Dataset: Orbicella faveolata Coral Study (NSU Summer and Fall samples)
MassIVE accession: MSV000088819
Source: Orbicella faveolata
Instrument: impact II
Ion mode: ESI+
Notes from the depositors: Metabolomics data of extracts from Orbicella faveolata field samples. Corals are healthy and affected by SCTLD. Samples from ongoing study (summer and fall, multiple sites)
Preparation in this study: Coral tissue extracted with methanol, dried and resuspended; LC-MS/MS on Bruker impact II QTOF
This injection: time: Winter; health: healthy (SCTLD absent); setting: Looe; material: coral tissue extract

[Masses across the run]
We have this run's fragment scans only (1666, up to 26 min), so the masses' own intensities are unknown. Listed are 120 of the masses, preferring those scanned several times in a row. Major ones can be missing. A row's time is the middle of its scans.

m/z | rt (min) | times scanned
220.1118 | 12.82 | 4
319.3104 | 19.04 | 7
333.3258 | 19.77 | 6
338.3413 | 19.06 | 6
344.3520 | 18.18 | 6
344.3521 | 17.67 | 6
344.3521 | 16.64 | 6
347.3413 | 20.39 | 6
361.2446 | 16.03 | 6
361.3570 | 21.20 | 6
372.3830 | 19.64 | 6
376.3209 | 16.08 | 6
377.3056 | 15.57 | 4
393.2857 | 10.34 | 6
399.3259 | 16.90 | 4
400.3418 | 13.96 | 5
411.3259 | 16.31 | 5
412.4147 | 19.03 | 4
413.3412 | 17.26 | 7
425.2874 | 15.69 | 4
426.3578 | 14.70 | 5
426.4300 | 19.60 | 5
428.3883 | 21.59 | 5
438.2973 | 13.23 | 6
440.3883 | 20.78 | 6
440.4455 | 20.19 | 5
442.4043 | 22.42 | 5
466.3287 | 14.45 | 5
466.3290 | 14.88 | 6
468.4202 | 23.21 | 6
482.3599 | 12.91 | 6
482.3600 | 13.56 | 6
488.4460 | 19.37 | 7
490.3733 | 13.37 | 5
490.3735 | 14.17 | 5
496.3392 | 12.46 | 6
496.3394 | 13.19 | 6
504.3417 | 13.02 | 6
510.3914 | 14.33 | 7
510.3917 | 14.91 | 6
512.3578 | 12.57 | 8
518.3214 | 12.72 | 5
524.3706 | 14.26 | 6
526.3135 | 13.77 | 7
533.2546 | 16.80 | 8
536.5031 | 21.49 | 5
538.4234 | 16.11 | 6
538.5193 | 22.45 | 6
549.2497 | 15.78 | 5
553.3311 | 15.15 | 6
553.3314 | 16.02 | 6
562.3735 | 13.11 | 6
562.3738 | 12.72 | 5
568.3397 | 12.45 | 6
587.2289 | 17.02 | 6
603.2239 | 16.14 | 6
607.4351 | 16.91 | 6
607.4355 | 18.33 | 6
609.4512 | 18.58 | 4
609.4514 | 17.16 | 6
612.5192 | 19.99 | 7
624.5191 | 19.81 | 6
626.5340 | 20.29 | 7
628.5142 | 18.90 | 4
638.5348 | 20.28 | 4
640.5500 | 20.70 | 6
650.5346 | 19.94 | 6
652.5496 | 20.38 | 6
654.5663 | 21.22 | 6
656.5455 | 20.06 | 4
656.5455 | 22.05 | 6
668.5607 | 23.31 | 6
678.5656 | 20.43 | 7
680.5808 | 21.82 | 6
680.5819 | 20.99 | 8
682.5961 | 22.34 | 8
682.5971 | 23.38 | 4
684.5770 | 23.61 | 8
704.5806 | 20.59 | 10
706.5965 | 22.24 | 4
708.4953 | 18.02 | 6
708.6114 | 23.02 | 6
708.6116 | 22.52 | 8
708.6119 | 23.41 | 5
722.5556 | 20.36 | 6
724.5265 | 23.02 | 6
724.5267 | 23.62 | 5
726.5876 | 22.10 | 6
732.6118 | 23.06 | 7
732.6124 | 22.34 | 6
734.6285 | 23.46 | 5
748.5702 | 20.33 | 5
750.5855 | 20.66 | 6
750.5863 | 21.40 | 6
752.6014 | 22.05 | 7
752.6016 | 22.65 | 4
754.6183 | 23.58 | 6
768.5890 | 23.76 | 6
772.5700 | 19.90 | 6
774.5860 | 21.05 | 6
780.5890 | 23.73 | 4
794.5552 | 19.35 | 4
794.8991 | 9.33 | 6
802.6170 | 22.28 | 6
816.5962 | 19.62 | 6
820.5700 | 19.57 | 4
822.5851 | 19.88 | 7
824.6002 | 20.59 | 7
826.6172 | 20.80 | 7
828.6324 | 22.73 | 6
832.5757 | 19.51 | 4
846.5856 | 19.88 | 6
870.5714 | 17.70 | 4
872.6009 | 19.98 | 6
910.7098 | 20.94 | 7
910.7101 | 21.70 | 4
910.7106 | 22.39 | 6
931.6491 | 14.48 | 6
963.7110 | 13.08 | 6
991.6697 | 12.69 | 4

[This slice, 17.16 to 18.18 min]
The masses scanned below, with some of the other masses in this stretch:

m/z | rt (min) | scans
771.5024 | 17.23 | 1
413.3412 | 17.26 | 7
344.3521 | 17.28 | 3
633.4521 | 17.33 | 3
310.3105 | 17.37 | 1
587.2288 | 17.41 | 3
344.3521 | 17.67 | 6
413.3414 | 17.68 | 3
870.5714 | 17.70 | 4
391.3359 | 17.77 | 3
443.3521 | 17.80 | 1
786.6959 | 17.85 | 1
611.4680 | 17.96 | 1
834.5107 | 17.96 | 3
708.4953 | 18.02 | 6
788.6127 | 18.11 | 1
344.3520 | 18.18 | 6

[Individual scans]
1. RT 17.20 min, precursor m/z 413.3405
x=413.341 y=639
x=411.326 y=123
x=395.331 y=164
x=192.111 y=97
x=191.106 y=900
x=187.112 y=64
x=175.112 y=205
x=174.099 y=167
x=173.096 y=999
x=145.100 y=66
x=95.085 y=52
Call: Likely formula C28H44O2 ([M+H]+, ion C28H45O2+). (p = 0.99).
Annotated peaks: 95.085 C7H11+; 145.100 C11H13+; 173.096 C12H13O+; 175.112 C12H15O+; 187.112 C13H15O+; 191.106 C12H15O2+; 395.331 C28H43O+ (loss of H2O); 413.341 C28H45O2+ (precursor)
Chance of each structure for C28H44O2 [M+H]+: CC(C)C(C)CCC(C)C1CCC2C3=C(CCC21C)C1(C)CCC(O)CC1=CC3=O (in silico): 0.20; none of these: 0.80

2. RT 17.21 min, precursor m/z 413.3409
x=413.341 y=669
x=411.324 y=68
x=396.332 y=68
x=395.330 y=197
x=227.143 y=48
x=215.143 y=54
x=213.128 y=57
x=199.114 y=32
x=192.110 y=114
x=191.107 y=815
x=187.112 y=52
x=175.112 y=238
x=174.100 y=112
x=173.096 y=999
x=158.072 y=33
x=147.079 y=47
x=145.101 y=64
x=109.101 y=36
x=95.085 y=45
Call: Likely formula C28H44O2 ([M+H]+, ion C28H45O2+). (p = 0.99). Likely class: Steroids and steroid derivatives.
Annotated peaks: 95.085 C7H11+; 145.101 C11H13+; 173.096 C12H13O+; 175.112 C12H15O+; 187.112 C13H15O+; 191.107 C12H15O2+; 213.128 C15H17O+; 215.143 C15H19O+; 227.143 C16H19O+; 395.330 C28H43O+ (loss of H2O); 413.341 C28H45O2+ (precursor)
Chance of each structure for C28H44O2 [M+H]+: CC(C)C(C)CCC(C)C1CCC2C3=C(CCC21C)C1(C)CCC(O)CC1=CC3=O (in silico): 0.20; none of these: 0.80

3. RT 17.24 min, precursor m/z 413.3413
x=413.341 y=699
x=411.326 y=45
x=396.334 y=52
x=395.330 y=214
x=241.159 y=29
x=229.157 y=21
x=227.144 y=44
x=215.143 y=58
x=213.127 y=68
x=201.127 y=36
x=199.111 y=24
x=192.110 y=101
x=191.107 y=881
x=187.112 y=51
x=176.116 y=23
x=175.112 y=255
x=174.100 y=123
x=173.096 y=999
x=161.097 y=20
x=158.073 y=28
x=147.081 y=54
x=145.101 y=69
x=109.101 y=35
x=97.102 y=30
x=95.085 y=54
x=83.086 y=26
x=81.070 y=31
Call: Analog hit: Ergosterol peroxide | CC(C)C(C)C=CC(C)C1CCC2C1(C)CCC1C23C=CC2(CC(O)CCC12C)OO3 | [M+H-H2O]+ | delta +2.0157 | +H2. That gives C28H45O2+. Probably two more hydrogens (a reduced form); the site is not known. Treat the relationship as a lead only.
Annotated peaks: 95.085 C7H11+; 109.101 C8H13+; 145.101 C11H13+; 147.081 C10H11O+; 173.096 C12H13O+; 175.112 C12H15O+; 187.112 C13H15O+; 191.107 C12H15O2+; 199.111 C14H15O+; 201.127 C14H17O+; 213.127 C15H17O+; 215.143 C15H19O+; 227.144 C16H19O+; 229.157 C16H21O+; 241.159 C17H21O+; 395.330 C28H43O+ (loss of H2O); 413.341 C28H45O2+ (precursor)

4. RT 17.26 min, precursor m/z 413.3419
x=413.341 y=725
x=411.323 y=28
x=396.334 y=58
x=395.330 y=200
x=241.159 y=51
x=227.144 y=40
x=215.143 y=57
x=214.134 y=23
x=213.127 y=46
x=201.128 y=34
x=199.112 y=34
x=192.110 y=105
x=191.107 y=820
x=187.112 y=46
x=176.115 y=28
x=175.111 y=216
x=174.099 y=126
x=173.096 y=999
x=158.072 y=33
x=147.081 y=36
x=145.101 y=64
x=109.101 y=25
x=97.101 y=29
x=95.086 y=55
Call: Level 3: related to the [M+H-H2O]+ ion of Ergosterol peroxide, CC(C)C(C)C=CC(C)C1CCC2C1(C)CCC1C23C=CC2(CC(O)CCC12C)OO3, with +H2 (+2.0157 Da). Ion formula C28H45O2+. Most simply two more hydrogens (a reduced form), position undetermined. The scaffold is a hypothesis.
Annotated peaks: 95.086 C7H11+; 109.101 C8H13+; 145.101 C11H13+; 147.081 C10H11O+; 173.096 C12H13O+; 175.111 C12H15O+; 187.112 C13H15O+; 191.107 C12H15O2+; 199.112 C14H15O+; 201.128 C14H17O+; 213.127 C15H17O+; 215.143 C15H19O+; 227.144 C16H19O+; 241.159 C17H21O+; 395.330 C28H43O+ (loss of H2O); 413.341 C28H45O2+ (precursor)

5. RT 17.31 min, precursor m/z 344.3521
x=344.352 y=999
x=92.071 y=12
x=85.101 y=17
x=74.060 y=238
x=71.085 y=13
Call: Likely formula C21H45NO2 ([M+H]+, ion C21H46NO2+). (p = 0.99).
Annotated peaks: 71.085 C5H11+; 74.060 C3H8NO+; 85.101 C6H13+; 92.071 C3H10NO2+; 344.352 C21H46NO2+ (precursor)
Chance of each structure for C21H45NO2 [M+H]+: 1-amino-3-octadecoxypropan-2-ol, CCCCCCCCCCCCCCCCCCOCC(O)CN: 0.11; 2-amino-3-octadecoxypropan-1-ol, CCCCCCCCCCCCCCCCCCOCC(N)CO: 0.04; none of these: 0.85

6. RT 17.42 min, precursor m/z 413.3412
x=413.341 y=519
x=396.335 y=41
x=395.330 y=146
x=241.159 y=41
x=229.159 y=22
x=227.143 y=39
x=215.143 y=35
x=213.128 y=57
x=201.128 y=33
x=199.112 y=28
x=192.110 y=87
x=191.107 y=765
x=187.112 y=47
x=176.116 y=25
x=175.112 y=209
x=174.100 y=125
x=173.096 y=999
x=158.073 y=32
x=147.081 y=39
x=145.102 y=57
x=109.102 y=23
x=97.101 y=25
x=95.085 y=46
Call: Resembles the [M+H-H2O]+ spectrum of Ergosterol peroxide (CC(C)C(C)C=CC(C)C1CCC2C1(C)CCC1C23C=CC2(CC(O)CCC12C)OO3, m/z 411.3258); the precursor differs by +H2. That gives C28H45O2+. Likely change: two more hydrogens (a reduced form). The formula is firmer than the structure.
Annotated peaks: 95.085 C7H11+; 109.102 C8H13+; 145.102 C11H13+; 147.081 C10H11O+; 173.096 C12H13O+; 175.112 C12H15O+; 187.112 C13H15O+; 191.107 C12H15O2+; 199.112 C14H15O+; 201.128 C14H17O+; 213.128 C15H17O+; 215.143 C15H19O+; 227.143 C16H19O+; 229.159 C16H21O+; 241.159 C17H21O+; 395.330 C28H43O+ (loss of H2O); 413.341 C28H45O2+ (precursor)

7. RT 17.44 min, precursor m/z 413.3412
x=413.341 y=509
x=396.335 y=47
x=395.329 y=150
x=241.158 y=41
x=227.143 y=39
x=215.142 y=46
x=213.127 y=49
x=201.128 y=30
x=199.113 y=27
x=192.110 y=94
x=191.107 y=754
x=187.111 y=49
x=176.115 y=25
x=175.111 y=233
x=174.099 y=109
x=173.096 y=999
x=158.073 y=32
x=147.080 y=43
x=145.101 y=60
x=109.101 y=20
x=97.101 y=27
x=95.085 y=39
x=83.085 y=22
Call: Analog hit: Ergosterol peroxide | CC(C)C(C)C=CC(C)C1CCC2C1(C)CCC1C23C=CC2(CC(O)CCC12C)OO3 | [M+H-H2O]+ | delta +2.0157 | +H2. That gives C28H45O2+. Suggests two more hydrogens (a reduced form). The formula is firmer than the structure.
Annotated peaks: 95.085 C7H11+; 109.101 C8H13+; 145.101 C11H13+; 147.080 C10H11O+; 173.096 C12H13O+; 175.111 C12H15O+; 187.111 C13H15O+; 191.107 C12H15O2+; 199.113 C14H15O+; 201.128 C14H17O+; 213.127 C15H17O+; 215.142 C15H19O+; 227.143 C16H19O+; 241.158 C17H21O+; 395.329 C28H43O+ (loss of H2O); 413.341 C28H45O2+ (precursor)

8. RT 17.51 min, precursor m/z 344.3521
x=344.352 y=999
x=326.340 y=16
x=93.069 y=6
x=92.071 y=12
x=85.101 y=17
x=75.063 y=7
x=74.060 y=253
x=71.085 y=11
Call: Likely formula C21H45NO2 ([M+H]+, ion C21H46NO2+). (p = 0.99).
Annotated peaks: 71.085 C5H11+; 74.060 C3H8NO+; 85.101 C6H13+; 92.071 C3H10NO2+; 326.340 C21H44NO+ (loss of H2O); 344.352 C21H46NO2+ (precursor)
Chance of each structure for C21H45NO2 [M+H]+: 1-amino-3-octadecoxypropan-2-ol, CCCCCCCCCCCCCCCCCCOCC(O)CN: 0.11; 2-amino-3-octadecoxypropan-1-ol, CCCCCCCCCCCCCCCCCCOCC(N)CO: 0.04; none of these: 0.85

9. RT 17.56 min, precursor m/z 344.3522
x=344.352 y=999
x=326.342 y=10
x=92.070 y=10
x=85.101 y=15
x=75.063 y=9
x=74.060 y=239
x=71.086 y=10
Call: Likely formula C21H45NO2 ([M+H]+, ion C21H46NO2+). (p = 0.99).
Annotated peaks: 71.086 C5H11+; 74.060 C3H8NO+; 85.101 C6H13+; 92.070 C3H10NO2+; 326.342 C21H44NO+ (loss of H2O); 344.352 C21H46NO2+ (precursor)
Chance of each structure for C21H45NO2 [M+H]+: 1-amino-3-octadecoxypropan-2-ol, CCCCCCCCCCCCCCCCCCOCC(O)CN: 0.11; 2-amino-3-octadecoxypropan-1-ol, CCCCCCCCCCCCCCCCCCOCC(N)CO: 0.04; none of these: 0.85

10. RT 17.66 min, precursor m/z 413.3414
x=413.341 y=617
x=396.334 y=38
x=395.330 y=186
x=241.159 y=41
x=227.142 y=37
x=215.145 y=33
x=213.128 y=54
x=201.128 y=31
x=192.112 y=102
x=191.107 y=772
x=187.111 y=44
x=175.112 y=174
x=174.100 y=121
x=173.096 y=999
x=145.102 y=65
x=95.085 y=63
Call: Likely formula C28H44O2 ([M+H]+, ion C28H45O2+). (p = 0.99). Likely class: Steroids and steroid derivatives.
Annotated peaks: 95.085 C7H11+; 145.102 C11H13+; 173.096 C12H13O+; 175.112 C12H15O+; 187.111 C13H15O+; 191.107 C12H15O2+; 213.128 C15H17O+; 241.159 C17H21O+; 395.330 C28H43O+ (loss of H2O); 413.341 C28H45O2+ (precursor)
Chance of each structure for C28H44O2 [M+H]+: CC(C)C(C)CCC(C)C1CCC2C3=C(CCC21C)C1(C)CCC(O)CC1=CC3=O (in silico): 0.20; none of these: 0.80

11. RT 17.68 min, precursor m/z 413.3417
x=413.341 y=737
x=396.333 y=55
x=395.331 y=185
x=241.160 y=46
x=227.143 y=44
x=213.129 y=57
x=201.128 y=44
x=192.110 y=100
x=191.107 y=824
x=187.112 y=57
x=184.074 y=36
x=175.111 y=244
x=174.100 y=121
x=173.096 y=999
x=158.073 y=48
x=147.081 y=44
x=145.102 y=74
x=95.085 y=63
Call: Likely formula C28H44O2 ([M+H]+, ion C28H45O2+). (p = 0.99). Likely class: Steroids and steroid derivatives.
Annotated peaks: 95.085 C7H11+; 145.102 C11H13+; 147.081 C10H11O+; 173.096 C12H13O+; 175.111 C12H15O+; 187.112 C13H15O+; 191.107 C12H15O2+; 201.128 C14H17O+; 227.143 C16H19O+; 395.331 C28H43O+ (loss of H2O); 413.341 C28H45O2+ (precursor)
Chance of each structure for C28H44O2 [M+H]+: CC(C)C(C)CCC(C)C1CCC2C3=C(CCC21C)C1(C)CCC(O)CC1=CC3=O (in silico): 0.20; none of these: 0.80

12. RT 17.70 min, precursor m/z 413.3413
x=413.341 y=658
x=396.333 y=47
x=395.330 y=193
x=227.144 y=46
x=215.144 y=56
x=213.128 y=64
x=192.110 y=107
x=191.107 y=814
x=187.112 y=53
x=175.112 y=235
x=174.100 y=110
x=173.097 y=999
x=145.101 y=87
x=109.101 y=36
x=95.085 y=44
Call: Likely formula C28H44O2 ([M+H]+, ion C28H45O2+). (p = 0.99). Likely class: Steroids and steroid derivatives.
Annotated peaks: 95.085 C7H11+; 145.101 C11H13+; 173.097 C12H13O+; 175.112 C12H15O+; 187.112 C13H15O+; 191.107 C12H15O2+; 213.128 C15H17O+; 215.144 C15H19O+; 395.330 C28H43O+ (loss of H2O); 413.341 C28H45O2+ (precursor)
Chance of each structure for C28H44O2 [M+H]+: CC(C)C(C)CCC(C)C1CCC2C3=C(CCC21C)C1(C)CCC(O)CC1=CC3=O (in silico): 0.20; none of these: 0.80

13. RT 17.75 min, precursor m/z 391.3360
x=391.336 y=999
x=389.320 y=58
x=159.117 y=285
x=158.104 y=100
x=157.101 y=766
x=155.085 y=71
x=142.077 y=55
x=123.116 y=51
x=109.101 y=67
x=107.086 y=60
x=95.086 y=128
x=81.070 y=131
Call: Best ion formula, uncertain: C29H43+. Another ion of the same compound would help confirm this. (p = 0.88).
Annotated peaks: 81.070 C6H9+; 95.086 C7H11+; 107.086 C8H11+; 109.101 C8H13+; 155.085 C12H11+; 157.101 C12H13+; 159.117 C12H15+; 391.336 C29H43+ (precursor)

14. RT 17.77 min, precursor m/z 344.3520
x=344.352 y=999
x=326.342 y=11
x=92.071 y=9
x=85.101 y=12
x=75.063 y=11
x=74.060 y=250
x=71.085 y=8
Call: Likely formula C21H45NO2 ([M+H]+, ion C21H46NO2+). (p = 0.99).
Annotated peaks: 74.060 C3H8NO+; 85.101 C6H13+; 326.342 C21H44NO+ (loss of H2O); 344.352 C21H46NO2+ (precursor)
Chance of each structure for C21H45NO2 [M+H]+: 1-amino-3-octadecoxypropan-2-ol, CCCCCCCCCCCCCCCCCCOCC(O)CN: 0.11; 2-amino-3-octadecoxypropan-1-ol, CCCCCCCCCCCCCCCCCCOCC(N)CO: 0.04; none of these: 0.85

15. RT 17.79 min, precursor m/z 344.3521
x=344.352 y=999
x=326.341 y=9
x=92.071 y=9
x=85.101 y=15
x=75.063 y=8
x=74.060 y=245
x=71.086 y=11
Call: Ion formula C21H46NO2+; adduct and structure open. (p = 1.00).
Annotated peaks: 71.086 C5H11+; 74.060 C3H8NO+; 85.101 C6H13+; 344.352 C21H46NO2+ (precursor)

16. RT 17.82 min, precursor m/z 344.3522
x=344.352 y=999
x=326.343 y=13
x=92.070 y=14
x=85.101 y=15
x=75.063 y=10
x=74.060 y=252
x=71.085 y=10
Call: Ion formula C21H46NO2+; adduct and structure open. (p = 1.00).
Annotated peaks: 71.085 C5H11+; 74.060 C3H8NO+; 85.101 C6H13+; 92.070 C3H10NO2+; 326.343 C21H44NO+ (loss of H2O); 344.352 C21H46NO2+ (precursor)

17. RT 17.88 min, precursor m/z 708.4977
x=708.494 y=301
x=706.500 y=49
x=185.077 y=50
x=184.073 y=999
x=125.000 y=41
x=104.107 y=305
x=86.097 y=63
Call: Lipid: PC O-32:6 (C40H70NO7P, [M+H]+). Only the total of carbons and double bonds is known.
Annotated peaks: 86.097 C5H12N+; 104.107 C5H14NO+; 125.000 C2H6O4P+; 708.494 C40H71NO7P+ (precursor)

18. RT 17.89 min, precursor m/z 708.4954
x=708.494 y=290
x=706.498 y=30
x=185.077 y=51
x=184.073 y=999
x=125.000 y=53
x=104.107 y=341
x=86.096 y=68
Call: [M+H]+ of PC O-32:6, C40H70NO7P (rule-based lipid annotation). Only the total of carbons and double bonds is known.
Annotated peaks: 86.096 C5H12N+; 104.107 C5H14NO+; 125.000 C2H6O4P+; 708.494 C40H71NO7P+ (precursor)

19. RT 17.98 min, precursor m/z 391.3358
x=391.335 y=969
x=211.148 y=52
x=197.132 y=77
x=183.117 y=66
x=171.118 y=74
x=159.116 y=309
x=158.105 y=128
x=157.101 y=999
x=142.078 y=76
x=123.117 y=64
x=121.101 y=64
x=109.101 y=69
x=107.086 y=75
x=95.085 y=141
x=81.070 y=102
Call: Best ion formula, uncertain: C29H43+. Another ion of the same compound would help confirm this. (p = 0.74).
Annotated peaks: 81.070 C6H9+; 95.085 C7H11+; 107.086 C8H11+; 109.101 C8H13+; 121.101 C9H13+; 123.117 C9H15+; 157.101 C12H13+; 159.116 C12H15+; 171.118 C13H15+; 183.117 C14H15+; 197.132 C15H17+; 211.148 C16H19+; 391.335 C29H43+ (precursor)

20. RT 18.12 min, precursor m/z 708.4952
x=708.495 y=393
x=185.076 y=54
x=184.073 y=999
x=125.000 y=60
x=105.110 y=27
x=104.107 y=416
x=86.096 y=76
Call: Level 3: PC O-32:6 | C40H70NO7P | [M+H]+. Sum composition; the individual chains are not resolved.
Annotated peaks: 86.096 C5H12N+; 104.107 C5H14NO+; 125.000 C2H6O4P+; 708.495 C40H71NO7P+ (precursor)

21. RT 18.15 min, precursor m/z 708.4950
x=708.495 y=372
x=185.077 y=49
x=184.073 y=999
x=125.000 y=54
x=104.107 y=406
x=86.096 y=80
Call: ether phosphatidylcholine; PC O-32:6; C40H70NO7P; [M+H]+. Sum composition; the individual chains are not resolved.
Annotated peaks: 86.096 C5H12N+; 104.107 C5H14NO+; 125.000 C2H6O4P+; 708.495 C40H71NO7P+ (precursor)

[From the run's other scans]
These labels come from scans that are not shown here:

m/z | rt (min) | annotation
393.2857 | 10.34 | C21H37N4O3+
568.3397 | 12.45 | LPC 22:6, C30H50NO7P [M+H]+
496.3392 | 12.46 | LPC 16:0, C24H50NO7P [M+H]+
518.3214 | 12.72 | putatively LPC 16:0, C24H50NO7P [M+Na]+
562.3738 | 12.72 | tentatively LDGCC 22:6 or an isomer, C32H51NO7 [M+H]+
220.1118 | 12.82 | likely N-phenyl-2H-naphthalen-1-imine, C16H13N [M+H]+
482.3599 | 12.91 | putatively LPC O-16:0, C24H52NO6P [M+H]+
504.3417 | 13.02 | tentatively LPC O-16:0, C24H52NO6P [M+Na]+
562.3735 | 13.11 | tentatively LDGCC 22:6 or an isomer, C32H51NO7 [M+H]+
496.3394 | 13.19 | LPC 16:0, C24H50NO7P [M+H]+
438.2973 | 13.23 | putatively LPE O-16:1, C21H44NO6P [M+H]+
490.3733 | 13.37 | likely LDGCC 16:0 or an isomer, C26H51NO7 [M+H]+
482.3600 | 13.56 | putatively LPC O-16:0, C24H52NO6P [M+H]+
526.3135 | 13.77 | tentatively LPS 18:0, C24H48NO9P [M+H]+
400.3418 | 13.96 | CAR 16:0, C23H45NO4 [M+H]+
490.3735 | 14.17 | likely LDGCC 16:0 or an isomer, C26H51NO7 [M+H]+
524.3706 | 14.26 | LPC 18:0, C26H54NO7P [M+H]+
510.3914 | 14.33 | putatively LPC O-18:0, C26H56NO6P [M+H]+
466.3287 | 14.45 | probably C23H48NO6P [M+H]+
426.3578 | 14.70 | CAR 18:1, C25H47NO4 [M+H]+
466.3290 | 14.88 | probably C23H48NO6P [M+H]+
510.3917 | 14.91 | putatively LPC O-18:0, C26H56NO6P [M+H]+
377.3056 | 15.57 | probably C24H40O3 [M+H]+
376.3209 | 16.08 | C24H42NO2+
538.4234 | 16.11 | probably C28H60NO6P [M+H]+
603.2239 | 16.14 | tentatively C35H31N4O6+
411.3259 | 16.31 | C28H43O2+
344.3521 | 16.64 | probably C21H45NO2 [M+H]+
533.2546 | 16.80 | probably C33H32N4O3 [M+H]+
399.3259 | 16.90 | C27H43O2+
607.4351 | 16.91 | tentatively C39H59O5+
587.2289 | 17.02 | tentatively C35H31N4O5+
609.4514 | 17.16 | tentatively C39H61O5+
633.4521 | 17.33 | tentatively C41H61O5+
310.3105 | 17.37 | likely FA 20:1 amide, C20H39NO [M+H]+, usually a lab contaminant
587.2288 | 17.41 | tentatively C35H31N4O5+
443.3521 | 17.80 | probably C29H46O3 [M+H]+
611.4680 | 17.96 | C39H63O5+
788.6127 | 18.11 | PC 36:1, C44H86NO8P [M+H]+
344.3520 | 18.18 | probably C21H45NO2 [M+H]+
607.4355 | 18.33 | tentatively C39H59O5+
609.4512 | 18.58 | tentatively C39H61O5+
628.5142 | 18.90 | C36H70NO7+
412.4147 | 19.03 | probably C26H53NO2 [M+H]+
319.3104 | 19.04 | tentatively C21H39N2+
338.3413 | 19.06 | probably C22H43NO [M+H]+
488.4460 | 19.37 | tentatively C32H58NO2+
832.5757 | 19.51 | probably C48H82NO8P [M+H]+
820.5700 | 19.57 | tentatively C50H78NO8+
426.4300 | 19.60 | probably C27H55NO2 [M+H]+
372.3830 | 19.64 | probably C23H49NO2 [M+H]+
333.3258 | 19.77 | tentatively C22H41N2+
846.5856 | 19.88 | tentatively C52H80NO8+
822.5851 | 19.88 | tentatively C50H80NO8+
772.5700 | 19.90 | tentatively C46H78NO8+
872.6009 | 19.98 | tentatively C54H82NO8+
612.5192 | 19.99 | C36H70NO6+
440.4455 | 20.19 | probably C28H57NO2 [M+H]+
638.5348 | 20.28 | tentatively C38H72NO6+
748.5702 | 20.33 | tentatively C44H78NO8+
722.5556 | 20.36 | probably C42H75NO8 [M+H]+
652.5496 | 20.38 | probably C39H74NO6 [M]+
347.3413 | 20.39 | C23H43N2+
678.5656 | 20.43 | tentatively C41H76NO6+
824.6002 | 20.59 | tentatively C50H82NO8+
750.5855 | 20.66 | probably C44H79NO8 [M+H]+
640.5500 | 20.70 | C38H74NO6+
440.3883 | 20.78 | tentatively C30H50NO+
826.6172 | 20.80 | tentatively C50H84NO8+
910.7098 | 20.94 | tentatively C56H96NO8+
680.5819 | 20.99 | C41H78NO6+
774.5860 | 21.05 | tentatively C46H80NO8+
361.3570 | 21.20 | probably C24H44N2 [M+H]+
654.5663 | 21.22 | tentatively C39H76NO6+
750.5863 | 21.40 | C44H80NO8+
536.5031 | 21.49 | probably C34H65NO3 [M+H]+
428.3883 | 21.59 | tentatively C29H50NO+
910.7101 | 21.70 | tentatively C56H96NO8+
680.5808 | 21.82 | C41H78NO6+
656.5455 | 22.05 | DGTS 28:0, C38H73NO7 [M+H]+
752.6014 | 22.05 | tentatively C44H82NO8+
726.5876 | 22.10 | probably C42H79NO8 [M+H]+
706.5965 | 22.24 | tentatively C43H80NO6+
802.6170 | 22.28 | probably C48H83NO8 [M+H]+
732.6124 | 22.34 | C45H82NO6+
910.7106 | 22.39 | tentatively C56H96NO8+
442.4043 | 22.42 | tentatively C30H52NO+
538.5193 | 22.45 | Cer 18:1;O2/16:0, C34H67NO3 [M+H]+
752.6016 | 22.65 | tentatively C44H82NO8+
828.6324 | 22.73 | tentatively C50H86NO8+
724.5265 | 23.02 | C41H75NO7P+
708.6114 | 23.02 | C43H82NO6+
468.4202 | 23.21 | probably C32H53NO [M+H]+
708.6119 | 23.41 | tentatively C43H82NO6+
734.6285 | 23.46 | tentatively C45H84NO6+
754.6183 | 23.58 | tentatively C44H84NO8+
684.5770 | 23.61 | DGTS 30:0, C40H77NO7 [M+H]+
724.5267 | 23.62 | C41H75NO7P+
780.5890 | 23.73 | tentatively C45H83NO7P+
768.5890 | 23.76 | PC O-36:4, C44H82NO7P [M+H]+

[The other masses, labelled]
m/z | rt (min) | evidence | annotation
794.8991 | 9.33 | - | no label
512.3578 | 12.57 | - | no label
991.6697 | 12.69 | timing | probably [2M+H]+ of the molecule that gives 518.3214 (putatively LPC 16:0)
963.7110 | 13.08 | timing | probably [2M+H]+ of the molecule that gives 504.3417 (tentatively LPC O-16:0)
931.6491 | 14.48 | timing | probably [2M+H]+ of the molecule that gives 466.3287 (C23H48NO6P)
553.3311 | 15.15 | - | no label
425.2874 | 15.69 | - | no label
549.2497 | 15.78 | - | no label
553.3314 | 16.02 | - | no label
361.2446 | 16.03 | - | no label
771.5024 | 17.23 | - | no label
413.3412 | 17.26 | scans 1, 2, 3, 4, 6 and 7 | probably C28H44O2 [M+H]+
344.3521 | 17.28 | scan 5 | probably C21H45NO2 [M+H]+
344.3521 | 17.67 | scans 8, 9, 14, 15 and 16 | probably C21H45NO2 [M+H]+
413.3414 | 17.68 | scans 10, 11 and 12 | probably C28H44O2 [M+H]+
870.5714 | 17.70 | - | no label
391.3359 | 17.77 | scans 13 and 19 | tentatively C29H43+
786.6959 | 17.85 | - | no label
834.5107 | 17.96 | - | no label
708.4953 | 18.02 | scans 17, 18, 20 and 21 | PC O-32:6, C40H70NO7P [M+H]+
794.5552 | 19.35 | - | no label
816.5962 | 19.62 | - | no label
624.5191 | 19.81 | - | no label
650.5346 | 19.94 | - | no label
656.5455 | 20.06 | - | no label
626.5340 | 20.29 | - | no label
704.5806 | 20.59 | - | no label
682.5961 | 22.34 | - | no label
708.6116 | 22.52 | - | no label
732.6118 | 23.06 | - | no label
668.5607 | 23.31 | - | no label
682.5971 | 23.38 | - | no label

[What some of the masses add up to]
- At 12.72 min, 2 masses probably come from one molecule, putatively LPC 16:0 (C24H50NO7P): 518.3214 [M+Na]+ and 991.6697 [2M+H]+.
- At 13.02 min, 2 masses probably come from one molecule, tentatively LPC O-16:0 (C24H52NO6P): 504.3417 [M+Na]+ and 963.7110 [2M+H]+.
- At 14.45 min, 2 masses probably come from one molecule, C23H48NO6P: 466.3287 [M+H]+ and 931.6491 [2M+H]+.